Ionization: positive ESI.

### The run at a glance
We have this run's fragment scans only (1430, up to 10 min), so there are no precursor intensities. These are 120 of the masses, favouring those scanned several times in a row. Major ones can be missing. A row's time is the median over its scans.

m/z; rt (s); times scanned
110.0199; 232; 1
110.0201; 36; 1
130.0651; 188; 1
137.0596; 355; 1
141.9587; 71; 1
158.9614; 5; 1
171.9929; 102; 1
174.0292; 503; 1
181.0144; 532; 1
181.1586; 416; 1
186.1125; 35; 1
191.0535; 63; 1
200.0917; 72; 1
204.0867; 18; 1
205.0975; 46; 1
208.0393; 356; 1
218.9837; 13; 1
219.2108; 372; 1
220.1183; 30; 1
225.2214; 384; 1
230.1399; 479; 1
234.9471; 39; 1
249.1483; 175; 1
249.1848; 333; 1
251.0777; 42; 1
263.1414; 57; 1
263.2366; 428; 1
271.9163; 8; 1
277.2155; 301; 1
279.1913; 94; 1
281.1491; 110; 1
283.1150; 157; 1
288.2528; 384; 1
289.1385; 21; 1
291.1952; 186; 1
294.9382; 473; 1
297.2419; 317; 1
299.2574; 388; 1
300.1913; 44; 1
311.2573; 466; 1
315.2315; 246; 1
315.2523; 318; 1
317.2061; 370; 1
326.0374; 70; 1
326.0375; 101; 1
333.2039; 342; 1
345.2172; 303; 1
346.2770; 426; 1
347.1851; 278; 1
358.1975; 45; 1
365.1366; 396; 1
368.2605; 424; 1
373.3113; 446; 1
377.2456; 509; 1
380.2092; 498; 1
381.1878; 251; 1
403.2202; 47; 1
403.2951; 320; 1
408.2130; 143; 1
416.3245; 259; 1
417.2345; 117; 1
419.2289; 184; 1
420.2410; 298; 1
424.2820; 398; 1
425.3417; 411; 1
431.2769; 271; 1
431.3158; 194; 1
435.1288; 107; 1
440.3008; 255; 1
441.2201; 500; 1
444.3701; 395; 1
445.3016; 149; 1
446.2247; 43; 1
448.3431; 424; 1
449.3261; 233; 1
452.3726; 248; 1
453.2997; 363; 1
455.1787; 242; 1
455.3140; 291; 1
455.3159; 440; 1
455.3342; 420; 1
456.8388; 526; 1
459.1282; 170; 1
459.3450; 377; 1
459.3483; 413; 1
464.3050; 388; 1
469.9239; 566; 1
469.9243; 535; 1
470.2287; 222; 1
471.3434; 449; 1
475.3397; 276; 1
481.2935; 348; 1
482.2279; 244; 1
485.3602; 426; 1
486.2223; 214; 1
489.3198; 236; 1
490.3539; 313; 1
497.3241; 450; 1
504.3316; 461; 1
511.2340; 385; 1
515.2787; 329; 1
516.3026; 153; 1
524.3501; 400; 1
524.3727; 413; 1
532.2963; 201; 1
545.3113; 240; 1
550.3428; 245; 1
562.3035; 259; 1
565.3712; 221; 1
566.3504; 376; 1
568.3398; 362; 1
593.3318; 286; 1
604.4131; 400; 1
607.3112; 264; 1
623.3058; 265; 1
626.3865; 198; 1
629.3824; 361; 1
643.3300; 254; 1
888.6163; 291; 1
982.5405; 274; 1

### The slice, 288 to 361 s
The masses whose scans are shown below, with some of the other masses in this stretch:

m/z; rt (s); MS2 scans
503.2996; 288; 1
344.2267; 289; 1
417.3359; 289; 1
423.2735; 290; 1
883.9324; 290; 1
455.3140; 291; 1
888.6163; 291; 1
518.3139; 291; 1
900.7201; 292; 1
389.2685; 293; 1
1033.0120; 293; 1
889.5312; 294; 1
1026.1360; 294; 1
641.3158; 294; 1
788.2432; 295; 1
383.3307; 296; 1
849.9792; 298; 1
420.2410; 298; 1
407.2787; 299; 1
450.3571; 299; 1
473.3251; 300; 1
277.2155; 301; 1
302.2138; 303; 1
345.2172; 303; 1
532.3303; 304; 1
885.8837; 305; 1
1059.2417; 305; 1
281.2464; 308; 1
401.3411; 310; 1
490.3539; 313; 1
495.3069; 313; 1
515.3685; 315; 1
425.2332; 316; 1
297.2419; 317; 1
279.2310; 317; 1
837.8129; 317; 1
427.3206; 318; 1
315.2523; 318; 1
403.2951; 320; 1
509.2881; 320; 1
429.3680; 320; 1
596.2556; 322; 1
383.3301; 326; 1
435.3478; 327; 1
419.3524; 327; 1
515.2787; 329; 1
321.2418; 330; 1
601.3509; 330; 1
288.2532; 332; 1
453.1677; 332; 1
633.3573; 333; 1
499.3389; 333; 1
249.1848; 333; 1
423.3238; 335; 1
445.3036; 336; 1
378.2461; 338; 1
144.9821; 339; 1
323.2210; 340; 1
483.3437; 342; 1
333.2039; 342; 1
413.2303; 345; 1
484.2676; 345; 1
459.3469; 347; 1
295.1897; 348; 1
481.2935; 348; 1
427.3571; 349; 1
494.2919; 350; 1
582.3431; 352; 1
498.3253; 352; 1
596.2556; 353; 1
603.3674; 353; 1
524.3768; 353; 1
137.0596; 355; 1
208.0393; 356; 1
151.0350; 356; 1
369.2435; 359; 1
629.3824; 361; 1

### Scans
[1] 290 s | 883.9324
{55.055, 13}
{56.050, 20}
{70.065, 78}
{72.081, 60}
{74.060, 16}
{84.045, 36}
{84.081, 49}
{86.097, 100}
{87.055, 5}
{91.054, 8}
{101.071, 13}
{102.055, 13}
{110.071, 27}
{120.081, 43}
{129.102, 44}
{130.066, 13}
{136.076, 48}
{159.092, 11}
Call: By mass alone: 159.092 C10H11N2+, 130.066 C9H8N+, 120.081 C8H10N+, 102.055 C4H8NO2+, 101.071 C4H9N2O+, 91.054 C7H7+, 87.055 C3H7N2O+, 86.097 C5H12N+, 84.081 C5H10N+, 84.045 C4H6NO+, 74.060 C3H8NO+, 72.081 C4H10N+, 70.065 C4H8N+, 56.050 C3H6N+, 55.055 C4H7+.

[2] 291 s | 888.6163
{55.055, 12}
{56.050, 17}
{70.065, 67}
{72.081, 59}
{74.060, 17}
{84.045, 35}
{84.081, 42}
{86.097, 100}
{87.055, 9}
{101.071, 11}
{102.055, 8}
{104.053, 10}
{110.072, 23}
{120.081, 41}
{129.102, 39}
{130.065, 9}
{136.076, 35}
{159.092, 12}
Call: By mass alone: 159.092 C10H11N2+, 130.065 C9H8N+, 129.102 C6H13N2O+, 120.081 C8H10N+, 102.055 C4H8NO2+, 101.071 C4H9N2O+, 87.055 C3H7N2O+, 86.097 C5H12N+, 84.081 C5H10N+, 84.045 C4H6NO+, 74.060 C3H8NO+, 72.081 C4H10N+, 70.065 C4H8N+, 56.050 C3H6N+, 55.055 C4H7+.

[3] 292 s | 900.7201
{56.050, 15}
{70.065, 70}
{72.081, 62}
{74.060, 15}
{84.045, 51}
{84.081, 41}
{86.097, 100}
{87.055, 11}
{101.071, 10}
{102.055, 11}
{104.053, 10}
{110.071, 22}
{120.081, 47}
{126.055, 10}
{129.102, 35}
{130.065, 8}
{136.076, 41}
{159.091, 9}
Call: By mass alone: 159.091 C10H11N2+, 136.076 C8H10NO+, 130.065 C9H8N+, 120.081 C8H10N+, 102.055 C4H8NO2+, 101.071 C4H9N2O+, 87.055 C3H7N2O+, 86.097 C5H12N+, 84.081 C5H10N+, 84.045 C4H6NO+, 74.060 C3H8NO+, 72.081 C4H10N+, 70.065 C4H8N+, 56.050 C3H6N+.

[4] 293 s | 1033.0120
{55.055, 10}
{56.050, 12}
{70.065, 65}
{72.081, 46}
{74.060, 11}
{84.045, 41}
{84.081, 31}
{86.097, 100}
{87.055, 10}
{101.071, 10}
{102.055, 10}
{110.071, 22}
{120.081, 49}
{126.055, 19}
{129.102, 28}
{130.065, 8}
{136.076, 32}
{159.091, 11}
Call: By mass alone: 159.091 C10H11N2+, 136.076 C8H10NO+, 130.065 C9H8N+, 120.081 C8H10N+, 102.055 C4H8NO2+, 101.071 C4H9N2O+, 87.055 C3H7N2O+, 86.097 C5H12N+, 84.081 C5H10N+, 84.045 C4H6NO+, 74.060 C3H8NO+, 72.081 C4H10N+, 70.065 C4H8N+, 56.050 C3H6N+, 55.055 C4H7+.

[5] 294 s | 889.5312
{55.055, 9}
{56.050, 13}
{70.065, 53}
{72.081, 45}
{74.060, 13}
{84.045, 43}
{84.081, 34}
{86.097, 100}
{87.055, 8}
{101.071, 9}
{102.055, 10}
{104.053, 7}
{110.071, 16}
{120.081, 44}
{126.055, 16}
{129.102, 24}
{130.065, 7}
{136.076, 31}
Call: By mass alone: 130.065 C9H8N+, 129.102 C6H13N2O+, 120.081 C8H10N+, 102.055 C4H8NO2+, 101.071 C4H9N2O+, 87.055 C3H7N2O+, 86.097 C5H12N+, 84.081 C5H10N+, 84.045 C4H6NO+, 74.060 C3H8NO+, 72.081 C4H10N+, 70.065 C4H8N+, 56.050 C3H6N+, 55.055 C4H7+.

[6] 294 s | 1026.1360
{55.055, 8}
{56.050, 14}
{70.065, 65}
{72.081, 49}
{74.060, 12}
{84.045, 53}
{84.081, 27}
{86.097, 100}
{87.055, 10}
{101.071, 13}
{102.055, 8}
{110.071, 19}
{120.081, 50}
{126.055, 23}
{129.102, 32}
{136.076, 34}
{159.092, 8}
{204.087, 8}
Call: By mass alone: 159.092 C10H11N2+, 129.102 C6H13N2O+, 120.081 C8H10N+, 102.055 C4H8NO2+, 101.071 C4H9N2O+, 87.055 C3H7N2O+, 86.097 C5H12N+, 84.081 C5H10N+, 84.045 C4H6NO+, 74.060 C3H8NO+, 72.081 C4H10N+, 70.065 C4H8N+, 56.050 C3H6N+, 55.055 C4H7+.

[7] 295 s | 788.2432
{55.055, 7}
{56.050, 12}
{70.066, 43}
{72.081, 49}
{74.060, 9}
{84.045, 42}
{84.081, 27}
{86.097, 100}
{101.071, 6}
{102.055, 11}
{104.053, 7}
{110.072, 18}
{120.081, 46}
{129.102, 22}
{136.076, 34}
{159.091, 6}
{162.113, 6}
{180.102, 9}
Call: By mass alone: 162.113 C7H16NO3+, 159.091 C10H11N2+, 136.076 C8H10NO+, 120.081 C8H10N+, 102.055 C4H8NO2+, 101.071 C4H9N2O+, 86.097 C5H12N+, 84.081 C5H10N+, 84.045 C4H6NO+, 74.060 C3H8NO+, 72.081 C4H10N+, 70.066 C4H8N+, 56.050 C3H6N+, 55.055 C4H7+.

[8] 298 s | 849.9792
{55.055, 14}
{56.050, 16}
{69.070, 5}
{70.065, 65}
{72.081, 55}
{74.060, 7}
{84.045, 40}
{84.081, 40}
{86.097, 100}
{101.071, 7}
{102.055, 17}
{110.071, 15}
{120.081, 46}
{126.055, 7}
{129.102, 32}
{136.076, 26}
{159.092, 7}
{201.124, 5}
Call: By mass alone: 159.092 C10H11N2+, 136.076 C8H10NO+, 126.055 C6H8NO2+, 120.081 C8H10N+, 110.071 C5H8N3+, 102.055 C4H8NO2+, 101.071 C4H9N2O+, 86.097 C5H12N+, 84.081 C5H10N+, 84.045 C4H6NO+, 74.060 C3H8NO+, 72.081 C4H10N+, 70.065 C4H8N+, 56.050 C3H6N+, 55.055 C4H7+.

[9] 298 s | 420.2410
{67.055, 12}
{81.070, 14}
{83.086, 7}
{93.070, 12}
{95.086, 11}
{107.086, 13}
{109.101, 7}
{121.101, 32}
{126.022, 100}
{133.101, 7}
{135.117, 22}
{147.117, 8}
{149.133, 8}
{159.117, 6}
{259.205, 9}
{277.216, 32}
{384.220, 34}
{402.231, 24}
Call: Ion C20H38NO6S+, likely [M+H]+ of C20H37NO6S; structure open. Confidence 0.84.
Annotated peaks: m/z 402.231 C20H36NO5S+ (H2O lost); m/z 384.220 C20H34NO4S+ (2 H2O lost); m/z 277.216 C18H29O2+; m/z 259.205 C18H27O+; m/z 159.117 C12H15+; m/z 149.133 C11H17+; m/z 147.117 C11H15+; m/z 135.117 C10H15+; m/z 133.101 C10H13+; m/z 126.022 C2H8NO3S+; m/z 121.101 C9H13+; m/z 109.101 C8H13+; m/z 107.086 C8H11+; m/z 95.086 C7H11+; m/z 93.070 C7H9+; m/z 83.086 C6H11+; m/z 81.070 C6H9+; m/z 67.055 C5H7+

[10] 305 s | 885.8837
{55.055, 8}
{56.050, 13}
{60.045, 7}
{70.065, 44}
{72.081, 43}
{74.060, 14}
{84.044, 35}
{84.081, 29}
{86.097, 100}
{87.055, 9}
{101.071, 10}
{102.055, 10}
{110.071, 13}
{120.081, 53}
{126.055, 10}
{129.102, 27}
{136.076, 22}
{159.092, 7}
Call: By mass alone: 159.092 C10H11N2+, 126.055 C6H8NO2+, 120.081 C8H10N+, 110.071 C5H8N3+, 102.055 C4H8NO2+, 101.071 C4H9N2O+, 87.055 C3H7N2O+, 86.097 C5H12N+, 84.081 C5H10N+, 84.044 C4H6NO+, 74.060 C3H8NO+, 72.081 C4H10N+, 70.065 C4H8N+, 60.045 C2H6NO+, 56.050 C3H6N+, 55.055 C4H7+.

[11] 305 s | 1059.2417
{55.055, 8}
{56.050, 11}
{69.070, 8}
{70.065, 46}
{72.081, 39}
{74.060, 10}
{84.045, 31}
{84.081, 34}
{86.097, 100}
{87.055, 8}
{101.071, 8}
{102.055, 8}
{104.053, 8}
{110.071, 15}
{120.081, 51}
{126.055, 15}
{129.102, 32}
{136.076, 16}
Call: By mass alone: 126.055 C6H8NO2+, 120.081 C8H10N+, 110.071 C5H8N3+, 102.055 C4H8NO2+, 101.071 C4H9N2O+, 87.055 C3H7N2O+, 86.097 C5H12N+, 84.081 C5H10N+, 84.045 C4H6NO+, 74.060 C3H8NO+, 72.081 C4H10N+, 70.065 C4H8N+, 69.070 C5H9+, 56.050 C3H6N+, 55.055 C4H7+.

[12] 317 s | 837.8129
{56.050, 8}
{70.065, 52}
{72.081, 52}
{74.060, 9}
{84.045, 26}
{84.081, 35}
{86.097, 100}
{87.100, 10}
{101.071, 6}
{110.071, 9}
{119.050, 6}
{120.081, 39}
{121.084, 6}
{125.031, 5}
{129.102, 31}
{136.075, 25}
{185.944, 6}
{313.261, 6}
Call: By mass alone: 120.081 C8H10N+, 101.071 C4H9N2O+, 86.097 C5H12N+, 84.081 C5H10N+, 84.045 C4H6NO+, 74.060 C3H8NO+, 72.081 C4H10N+, 70.065 C4H8N+, 56.050 C3H6N+.

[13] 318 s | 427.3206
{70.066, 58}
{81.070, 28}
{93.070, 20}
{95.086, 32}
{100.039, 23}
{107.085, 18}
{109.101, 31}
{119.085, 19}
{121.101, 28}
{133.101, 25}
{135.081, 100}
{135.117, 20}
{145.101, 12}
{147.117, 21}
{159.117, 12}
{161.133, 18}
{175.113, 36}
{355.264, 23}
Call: By mass alone: 161.133 C12H17+, 159.117 C12H15+, 147.117 C11H15+, 145.101 C11H13+, 135.117 C10H15+, 135.081 C9H11O+, 133.101 C10H13+, 121.101 C9H13+, 119.085 C9H11+, 109.101 C8H13+, 107.085 C8H11+, 100.039 C4H6NO2+, 95.086 C7H11+, 93.070 C7H9+, 81.070 C6H9+, 70.066 C4H8N+.

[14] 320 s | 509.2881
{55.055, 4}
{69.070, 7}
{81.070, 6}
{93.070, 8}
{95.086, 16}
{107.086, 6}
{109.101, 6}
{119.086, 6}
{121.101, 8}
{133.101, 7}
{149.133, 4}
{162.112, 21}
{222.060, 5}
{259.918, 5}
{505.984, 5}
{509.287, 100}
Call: By mass alone: 149.133 C11H17+, 133.101 C10H13+, 121.101 C9H13+, 119.086 C9H11+, 109.101 C8H13+, 107.086 C8H11+, 95.086 C7H11+, 93.070 C7H9+, 81.070 C6H9+, 69.070 C5H9+, 55.055 C4H7+.

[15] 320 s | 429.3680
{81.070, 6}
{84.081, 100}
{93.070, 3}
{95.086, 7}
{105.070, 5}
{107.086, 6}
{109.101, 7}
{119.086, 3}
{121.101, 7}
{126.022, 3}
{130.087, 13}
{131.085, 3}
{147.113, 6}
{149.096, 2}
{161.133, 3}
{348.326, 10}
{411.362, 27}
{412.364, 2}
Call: Tentatively 6-amino-2-(12-hydroxyoctadecanoylamino)hexanoic acid, CCCCCCC(O)CCCCCCCCCCC(=O)NC(CCCCN)C(=O)O or a related isomer (C24H48N2O4, [M+H]+). Confidence 0.52. Class: Carboxylic acids and derivatives.
Annotated peaks: m/z 348.326 C23H42NO+; m/z 147.113 C6H15N2O2+; m/z 130.087 C6H12NO2+; m/z 121.101 C9H13+; m/z 109.101 C8H13+; m/z 107.086 C8H11+; m/z 105.070 C8H9+; m/z 95.086 C7H11+; m/z 84.081 C5H10N+; m/z 81.070 C6H9+
Chance of each structure for C24H48N2O4 [M+H]+: 6-amino-2-(12-hydroxyoctadecanoylamino)hexanoic acid, CCCCCCC(O)CCCCCCCCCCC(=O)NC(CCCCN)C(=O)O: 25%; CCCCCCC(O)CCCCCCCCCCC(=O)NCCCCC(N)C(=O)O (in silico): 3%; not listed: 72%

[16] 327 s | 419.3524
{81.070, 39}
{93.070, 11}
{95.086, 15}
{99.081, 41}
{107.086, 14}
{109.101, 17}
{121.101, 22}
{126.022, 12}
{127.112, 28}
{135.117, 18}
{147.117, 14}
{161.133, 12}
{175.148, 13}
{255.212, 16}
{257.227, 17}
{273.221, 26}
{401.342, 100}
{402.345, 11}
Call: Level 3: related to the [M+H]+ ion of Panaxadiol, CC1(C)CCCC(C)(C2CCC3(C)C2C(O)CC2C4(C)CCC(O)C(C)(C)C4CCC23C)O1, with -C3H6 (-42.0470 Da). (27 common, 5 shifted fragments) So [M+H]+ of C27H46O3. The link is tentative.
Annotated peaks: m/z 401.342 C27H45O2+ (H2O lost); m/z 175.148 C13H19+; m/z 161.133 C12H17+; m/z 147.117 C11H15+; m/z 135.117 C10H15+; m/z 127.112 C8H15O+; m/z 121.101 C9H13+; m/z 109.101 C8H13+; m/z 107.086 C8H11+; m/z 99.081 C6H11O+; m/z 95.086 C7H11+; m/z 93.070 C7H9+; m/z 81.070 C6H9+

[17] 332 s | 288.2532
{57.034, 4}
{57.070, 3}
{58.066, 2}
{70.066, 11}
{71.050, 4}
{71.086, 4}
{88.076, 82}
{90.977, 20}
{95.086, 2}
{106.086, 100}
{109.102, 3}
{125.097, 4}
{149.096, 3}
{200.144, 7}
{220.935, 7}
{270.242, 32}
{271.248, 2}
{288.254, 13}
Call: [M+H]+ of C16H33NO3. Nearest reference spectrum Lauryl diethanolamide, CCCCCCCCCCCC(=O)N(CCO)CCO; the fit is partial, so an isomer is as likely. Branching and double-bond position are not determined by this spectrum. Class: Lipids and lipid-like molecules / Fatty Acyls.
Annotated peaks: m/z 288.254 C16H34NO3+ precursor; m/z 270.242 C16H32NO2+ (H2O lost); m/z 109.102 C8H13+; m/z 106.086 C4H12NO2+ (C12H22O lost); m/z 95.086 C7H11+; m/z 88.076 C4H10NO+; m/z 71.086 C5H11+; m/z 70.066 C4H8N+; m/z 57.070 C4H9+

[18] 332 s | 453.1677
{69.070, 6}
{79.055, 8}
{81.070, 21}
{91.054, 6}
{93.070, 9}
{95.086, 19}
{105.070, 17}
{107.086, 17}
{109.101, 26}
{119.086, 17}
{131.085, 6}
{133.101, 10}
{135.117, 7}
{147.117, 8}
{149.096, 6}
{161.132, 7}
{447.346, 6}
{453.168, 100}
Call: Best ion formula, uncertain: C24H30KO6+. Confidence 0.50.
Annotated peaks: m/z 453.168 C24H30KO6+ precursor; m/z 161.132 C12H17+; m/z 149.096 C10H13O+; m/z 147.117 C11H15+; m/z 135.117 C10H15+; m/z 133.101 C10H13+; m/z 131.085 C10H11+; m/z 119.086 C9H11+; m/z 109.101 C8H13+; m/z 107.086 C8H11+; m/z 105.070 C8H9+; m/z 95.086 C7H11+; m/z 93.070 C7H9+; m/z 91.054 C7H7+; m/z 81.070 C6H9+; m/z 79.055 C6H7+; m/z 69.070 C5H9+

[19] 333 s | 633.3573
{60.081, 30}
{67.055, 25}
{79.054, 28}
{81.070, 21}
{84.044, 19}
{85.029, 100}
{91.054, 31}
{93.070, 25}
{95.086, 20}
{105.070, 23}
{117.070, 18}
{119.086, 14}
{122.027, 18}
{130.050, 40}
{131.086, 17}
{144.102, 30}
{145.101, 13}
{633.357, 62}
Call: By mass alone: 145.101 C11H13+, 144.102 C7H14NO2+, 131.086 C10H11+, 130.050 C5H8NO3+, 119.086 C9H11+, 117.070 C9H9+, 105.070 C8H9+, 95.086 C7H11+, 93.070 C7H9+, 91.054 C7H7+, 85.029 C4H5O2+, 84.044 C4H6NO+, 81.070 C6H9+, 79.054 C6H7+, 67.055 C5H7+, 60.081 C3H10N+. Tentative formulas, best first: C34H53N2O7S+ 0.15.

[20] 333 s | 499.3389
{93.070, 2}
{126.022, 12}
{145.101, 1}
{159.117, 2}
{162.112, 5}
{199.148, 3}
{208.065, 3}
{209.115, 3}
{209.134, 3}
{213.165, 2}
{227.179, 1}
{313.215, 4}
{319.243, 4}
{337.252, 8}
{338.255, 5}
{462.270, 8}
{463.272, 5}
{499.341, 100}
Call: Best ion formula, uncertain: C29H48NaO5+.

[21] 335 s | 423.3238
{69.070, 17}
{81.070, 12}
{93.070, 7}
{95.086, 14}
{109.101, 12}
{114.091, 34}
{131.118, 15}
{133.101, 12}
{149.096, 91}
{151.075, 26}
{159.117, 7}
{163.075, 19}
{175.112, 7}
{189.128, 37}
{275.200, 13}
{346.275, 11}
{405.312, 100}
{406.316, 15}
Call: Composition C24H43N2O4+; not identified further. Confidence 0.92.
Annotated peaks: m/z 405.312 C24H41N2O3+ (H2O lost); m/z 346.275 C22H36NO2+ (C2H7NO2 lost); m/z 275.200 C18H27O2+ (C6H16N2O2 lost); m/z 189.128 C13H17O+; m/z 175.112 C12H15O+; m/z 163.075 C10H11O2+; m/z 159.117 C12H15+; m/z 151.075 C9H11O2+; m/z 149.096 C10H13O+; m/z 133.101 C10H13+; m/z 131.118 C6H15N2O+; m/z 114.091 C6H12NO+; m/z 109.101 C8H13+; m/z 95.086 C7H11+; m/z 93.070 C7H9+; m/z 81.070 C6H9+; m/z 69.070 C5H9+

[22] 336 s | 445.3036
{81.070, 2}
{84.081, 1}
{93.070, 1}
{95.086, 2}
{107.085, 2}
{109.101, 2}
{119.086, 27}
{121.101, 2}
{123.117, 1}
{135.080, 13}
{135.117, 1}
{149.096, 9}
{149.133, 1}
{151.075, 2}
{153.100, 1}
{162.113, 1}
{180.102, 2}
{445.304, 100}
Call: Composition C24H42N2NaO4+; not identified further. This ion alone may not settle the call. Confidence 0.90.
Annotated peaks: m/z 445.304 C24H42N2NaO4+ precursor; m/z 180.102 C10H14NO2+; m/z 162.113 C7H16NO3+; m/z 153.100 C6H14N2NaO+; m/z 151.075 C9H11O2+; m/z 149.133 C11H17+; m/z 149.096 C10H13O+; m/z 135.080 C9H11O+; m/z 123.117 C9H15+; m/z 121.101 C9H13+; m/z 119.086 C9H11+; m/z 109.101 C8H13+; m/z 107.085 C8H11+; m/z 95.086 C7H11+; m/z 93.070 C7H9+; m/z 81.070 C6H9+

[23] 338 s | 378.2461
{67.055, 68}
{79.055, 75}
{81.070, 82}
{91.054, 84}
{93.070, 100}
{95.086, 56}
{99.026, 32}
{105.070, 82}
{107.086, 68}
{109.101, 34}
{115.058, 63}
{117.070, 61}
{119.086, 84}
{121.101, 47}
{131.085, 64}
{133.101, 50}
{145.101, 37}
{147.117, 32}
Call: Best ion formula, uncertain: C22H36NO2S+. Confidence 0.81.
Annotated peaks: m/z 147.117 C11H15+; m/z 145.101 C11H13+; m/z 133.101 C10H13+; m/z 131.085 C10H11+; m/z 121.101 C9H13+; m/z 119.086 C9H11+; m/z 117.070 C9H9+; m/z 115.058 C6H11S+; m/z 109.101 C8H13+; m/z 107.086 C8H11+; m/z 105.070 C8H9+; m/z 99.026 C5H7S+; m/z 95.086 C7H11+; m/z 93.070 C7H9+; m/z 91.054 C7H7+; m/z 81.070 C6H9+; m/z 79.055 C6H7+; m/z 67.055 C5H7+

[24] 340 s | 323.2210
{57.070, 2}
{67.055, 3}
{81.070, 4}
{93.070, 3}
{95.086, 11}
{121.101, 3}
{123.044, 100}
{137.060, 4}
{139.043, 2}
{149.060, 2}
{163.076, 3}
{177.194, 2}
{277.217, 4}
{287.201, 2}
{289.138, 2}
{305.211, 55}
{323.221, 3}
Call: Ion C19H31O4+, likely [M+H]+ of C19H30O4; structure open. Confidence 0.96.
Annotated peaks: m/z 323.221 C19H31O4+ precursor; m/z 305.211 C19H29O3+ (H2O lost); m/z 123.044 C7H7O2+; m/z 95.086 C7H11+; m/z 81.070 C6H9+
Chance of each structure for C19H30O4 [M+H]+: O=C(O)CCCCCCCCCCCCc1cc(O)cc(O)c1 (in silico): 17%; not listed: 83%

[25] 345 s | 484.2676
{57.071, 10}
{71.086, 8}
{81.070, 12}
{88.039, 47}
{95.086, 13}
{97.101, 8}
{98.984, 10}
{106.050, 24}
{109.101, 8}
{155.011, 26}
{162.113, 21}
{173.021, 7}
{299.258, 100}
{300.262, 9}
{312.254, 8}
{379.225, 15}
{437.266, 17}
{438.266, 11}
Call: Lipid LPS 15:0 (C21H42NO9P, [M+H]+); chains and positions are not fixed. Confidence 0.92.
Annotated peaks: m/z 379.225 C18H36O6P+ (C3H7NO3 lost); m/z 312.254 C18H34NO3+ (C3H9O6P lost); m/z 299.258 C18H35O3+ (C3H8NO6P lost); m/z 173.021 C3H10O6P+; m/z 162.113 C7H16NO3+; m/z 155.011 C3H8O5P+; m/z 109.101 C8H13+; m/z 106.050 C3H8NO3+; m/z 98.984 H4O4P+; m/z 97.101 C7H13+; m/z 95.086 C7H11+; m/z 88.039 C3H6NO2+; m/z 81.070 C6H9+; m/z 71.086 C5H11+; m/z 57.071 C4H9+

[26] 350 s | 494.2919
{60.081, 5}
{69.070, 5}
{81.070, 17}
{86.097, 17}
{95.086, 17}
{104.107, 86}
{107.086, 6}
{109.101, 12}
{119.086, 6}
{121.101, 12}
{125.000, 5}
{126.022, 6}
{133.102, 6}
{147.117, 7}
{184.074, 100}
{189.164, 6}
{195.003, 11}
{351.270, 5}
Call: By mass alone: 147.117 C11H15+, 133.102 C10H13+, 121.101 C9H13+, 119.086 C9H11+, 109.101 C8H13+, 107.086 C8H11+, 104.107 C5H14NO+, 95.086 C7H11+, 86.097 C5H12N+, 81.070 C6H9+, 69.070 C5H9+.

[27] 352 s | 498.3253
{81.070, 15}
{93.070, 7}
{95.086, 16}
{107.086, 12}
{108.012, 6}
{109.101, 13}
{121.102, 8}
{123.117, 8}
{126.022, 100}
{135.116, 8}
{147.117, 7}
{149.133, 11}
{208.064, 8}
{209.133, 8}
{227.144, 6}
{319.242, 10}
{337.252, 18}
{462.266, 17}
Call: Ion C27H48NO5S+, likely [M+H]+ of C27H47NO5S; structure open. Confidence 0.94. Class: Steroids and steroid derivatives.
Annotated peaks: m/z 337.252 C24H33O+; m/z 319.242 C24H31+; m/z 227.144 C16H19O+; m/z 209.133 C16H17+; m/z 208.064 C7H14NO4S+; m/z 149.133 C11H17+; m/z 147.117 C11H15+; m/z 135.116 C10H15+; m/z 126.022 C2H8NO3S+; m/z 123.117 C9H15+; m/z 121.102 C9H13+; m/z 109.101 C8H13+; m/z 108.012 C2H6NO2S+; m/z 107.086 C8H11+; m/z 95.086 C7H11+; m/z 93.070 C7H9+; m/z 81.070 C6H9+

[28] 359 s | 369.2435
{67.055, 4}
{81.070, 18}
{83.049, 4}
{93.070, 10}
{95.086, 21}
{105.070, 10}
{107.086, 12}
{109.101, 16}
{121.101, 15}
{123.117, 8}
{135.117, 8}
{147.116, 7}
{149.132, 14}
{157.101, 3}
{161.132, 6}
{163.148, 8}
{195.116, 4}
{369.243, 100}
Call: The ion is best explained as C24H33O3+.
Annotated peaks: m/z 369.243 C24H33O3+ precursor; m/z 195.116 C15H15+ (C9H18O3 lost); m/z 163.148 C12H19+; m/z 161.132 C12H17+; m/z 157.101 C12H13+; m/z 149.132 C11H17+; m/z 147.116 C11H15+; m/z 135.117 C10H15+; m/z 123.117 C9H15+; m/z 121.101 C9H13+; m/z 109.101 C8H13+; m/z 107.086 C8H11+; m/z 105.070 C8H9+; m/z 95.086 C7H11+; m/z 93.070 C7H9+; m/z 83.049 C5H7O+; m/z 81.070 C6H9+; m/z 67.055 C5H7+

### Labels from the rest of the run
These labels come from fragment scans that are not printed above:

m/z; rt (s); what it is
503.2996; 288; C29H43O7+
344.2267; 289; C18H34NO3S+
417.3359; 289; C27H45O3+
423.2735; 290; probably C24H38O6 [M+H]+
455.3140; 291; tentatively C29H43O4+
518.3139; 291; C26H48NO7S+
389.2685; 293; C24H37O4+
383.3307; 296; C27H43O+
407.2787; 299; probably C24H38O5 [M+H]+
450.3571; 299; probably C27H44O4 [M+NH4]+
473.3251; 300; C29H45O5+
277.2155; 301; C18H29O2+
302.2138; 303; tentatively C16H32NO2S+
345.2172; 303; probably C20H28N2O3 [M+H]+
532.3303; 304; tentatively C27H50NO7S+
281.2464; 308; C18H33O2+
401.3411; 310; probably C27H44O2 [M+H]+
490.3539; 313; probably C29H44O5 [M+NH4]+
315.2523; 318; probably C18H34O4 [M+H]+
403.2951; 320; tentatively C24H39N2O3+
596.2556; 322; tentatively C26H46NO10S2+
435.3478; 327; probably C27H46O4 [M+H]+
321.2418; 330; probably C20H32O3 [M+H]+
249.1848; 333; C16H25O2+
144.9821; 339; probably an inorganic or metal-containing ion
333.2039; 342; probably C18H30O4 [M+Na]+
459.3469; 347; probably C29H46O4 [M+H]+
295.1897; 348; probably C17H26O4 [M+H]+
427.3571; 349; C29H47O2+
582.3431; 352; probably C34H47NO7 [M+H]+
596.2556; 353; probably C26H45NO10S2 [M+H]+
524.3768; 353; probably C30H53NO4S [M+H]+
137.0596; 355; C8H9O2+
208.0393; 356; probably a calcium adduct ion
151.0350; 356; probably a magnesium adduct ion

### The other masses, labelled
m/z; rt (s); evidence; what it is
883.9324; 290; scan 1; unassigned
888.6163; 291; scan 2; unassigned
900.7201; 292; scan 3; unassigned
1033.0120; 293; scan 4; unassigned
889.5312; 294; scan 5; unassigned
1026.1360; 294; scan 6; unassigned
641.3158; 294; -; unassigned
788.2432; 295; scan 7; unassigned
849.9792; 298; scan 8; unassigned
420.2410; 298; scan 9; probably C20H37NO6S [M+H]+
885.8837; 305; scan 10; unassigned
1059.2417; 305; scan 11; unassigned
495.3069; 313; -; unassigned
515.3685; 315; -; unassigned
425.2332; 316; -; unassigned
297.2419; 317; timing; probably [M+H-H2O]+ of the molecule that gives 315.2523 (C18H34O4)
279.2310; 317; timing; probably [M+H-2H2O]+ of the molecule that gives 315.2523 (C18H34O4)
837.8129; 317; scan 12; unassigned
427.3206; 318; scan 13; unassigned
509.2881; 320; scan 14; unassigned
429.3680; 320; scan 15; tentatively 6-amino-2-(12-hydroxyoctadecanoylamino)hexanoic acid or an isomer, C24H48N2O4 [M+H]+
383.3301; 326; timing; probably [M+H-2H2O]+ of the molecule that gives 419.3524 (C27H46O3)
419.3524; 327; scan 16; probably C27H46O3 [M+H]+
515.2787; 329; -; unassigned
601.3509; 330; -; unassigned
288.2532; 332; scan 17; tentatively Lauryl diethanolamide or an isomer, C16H33NO3 [M+H]+, usually a lab contaminant
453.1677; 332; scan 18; tentatively C24H30KO6+
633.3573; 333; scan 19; unassigned
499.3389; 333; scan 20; tentatively C29H48NaO5+
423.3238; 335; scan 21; C24H43N2O4+
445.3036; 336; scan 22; probably C24H42N2NaO4+
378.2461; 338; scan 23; tentatively C22H36NO2S+
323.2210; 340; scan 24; probably C19H30O4 [M+H]+
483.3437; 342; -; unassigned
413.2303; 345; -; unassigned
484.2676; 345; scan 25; LPS 15:0, C21H42NO9P [M+H]+
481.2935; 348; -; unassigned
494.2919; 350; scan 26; unassigned
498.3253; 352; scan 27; probably C27H47NO5S [M+H]+
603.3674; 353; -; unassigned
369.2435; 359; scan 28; C24H33O3+
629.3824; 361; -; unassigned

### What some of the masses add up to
- At 318 s, 3 masses probably come from one molecule, C18H34O4: 315.2523 [M+H]+, 297.2419 [M+H-H2O]+ and 279.2310 [M+H-2H2O]+.
- At 327 s, 2 masses probably come from one molecule, C27H46O3: 419.3524 [M+H]+ and 383.3301 [M+H-2H2O]+.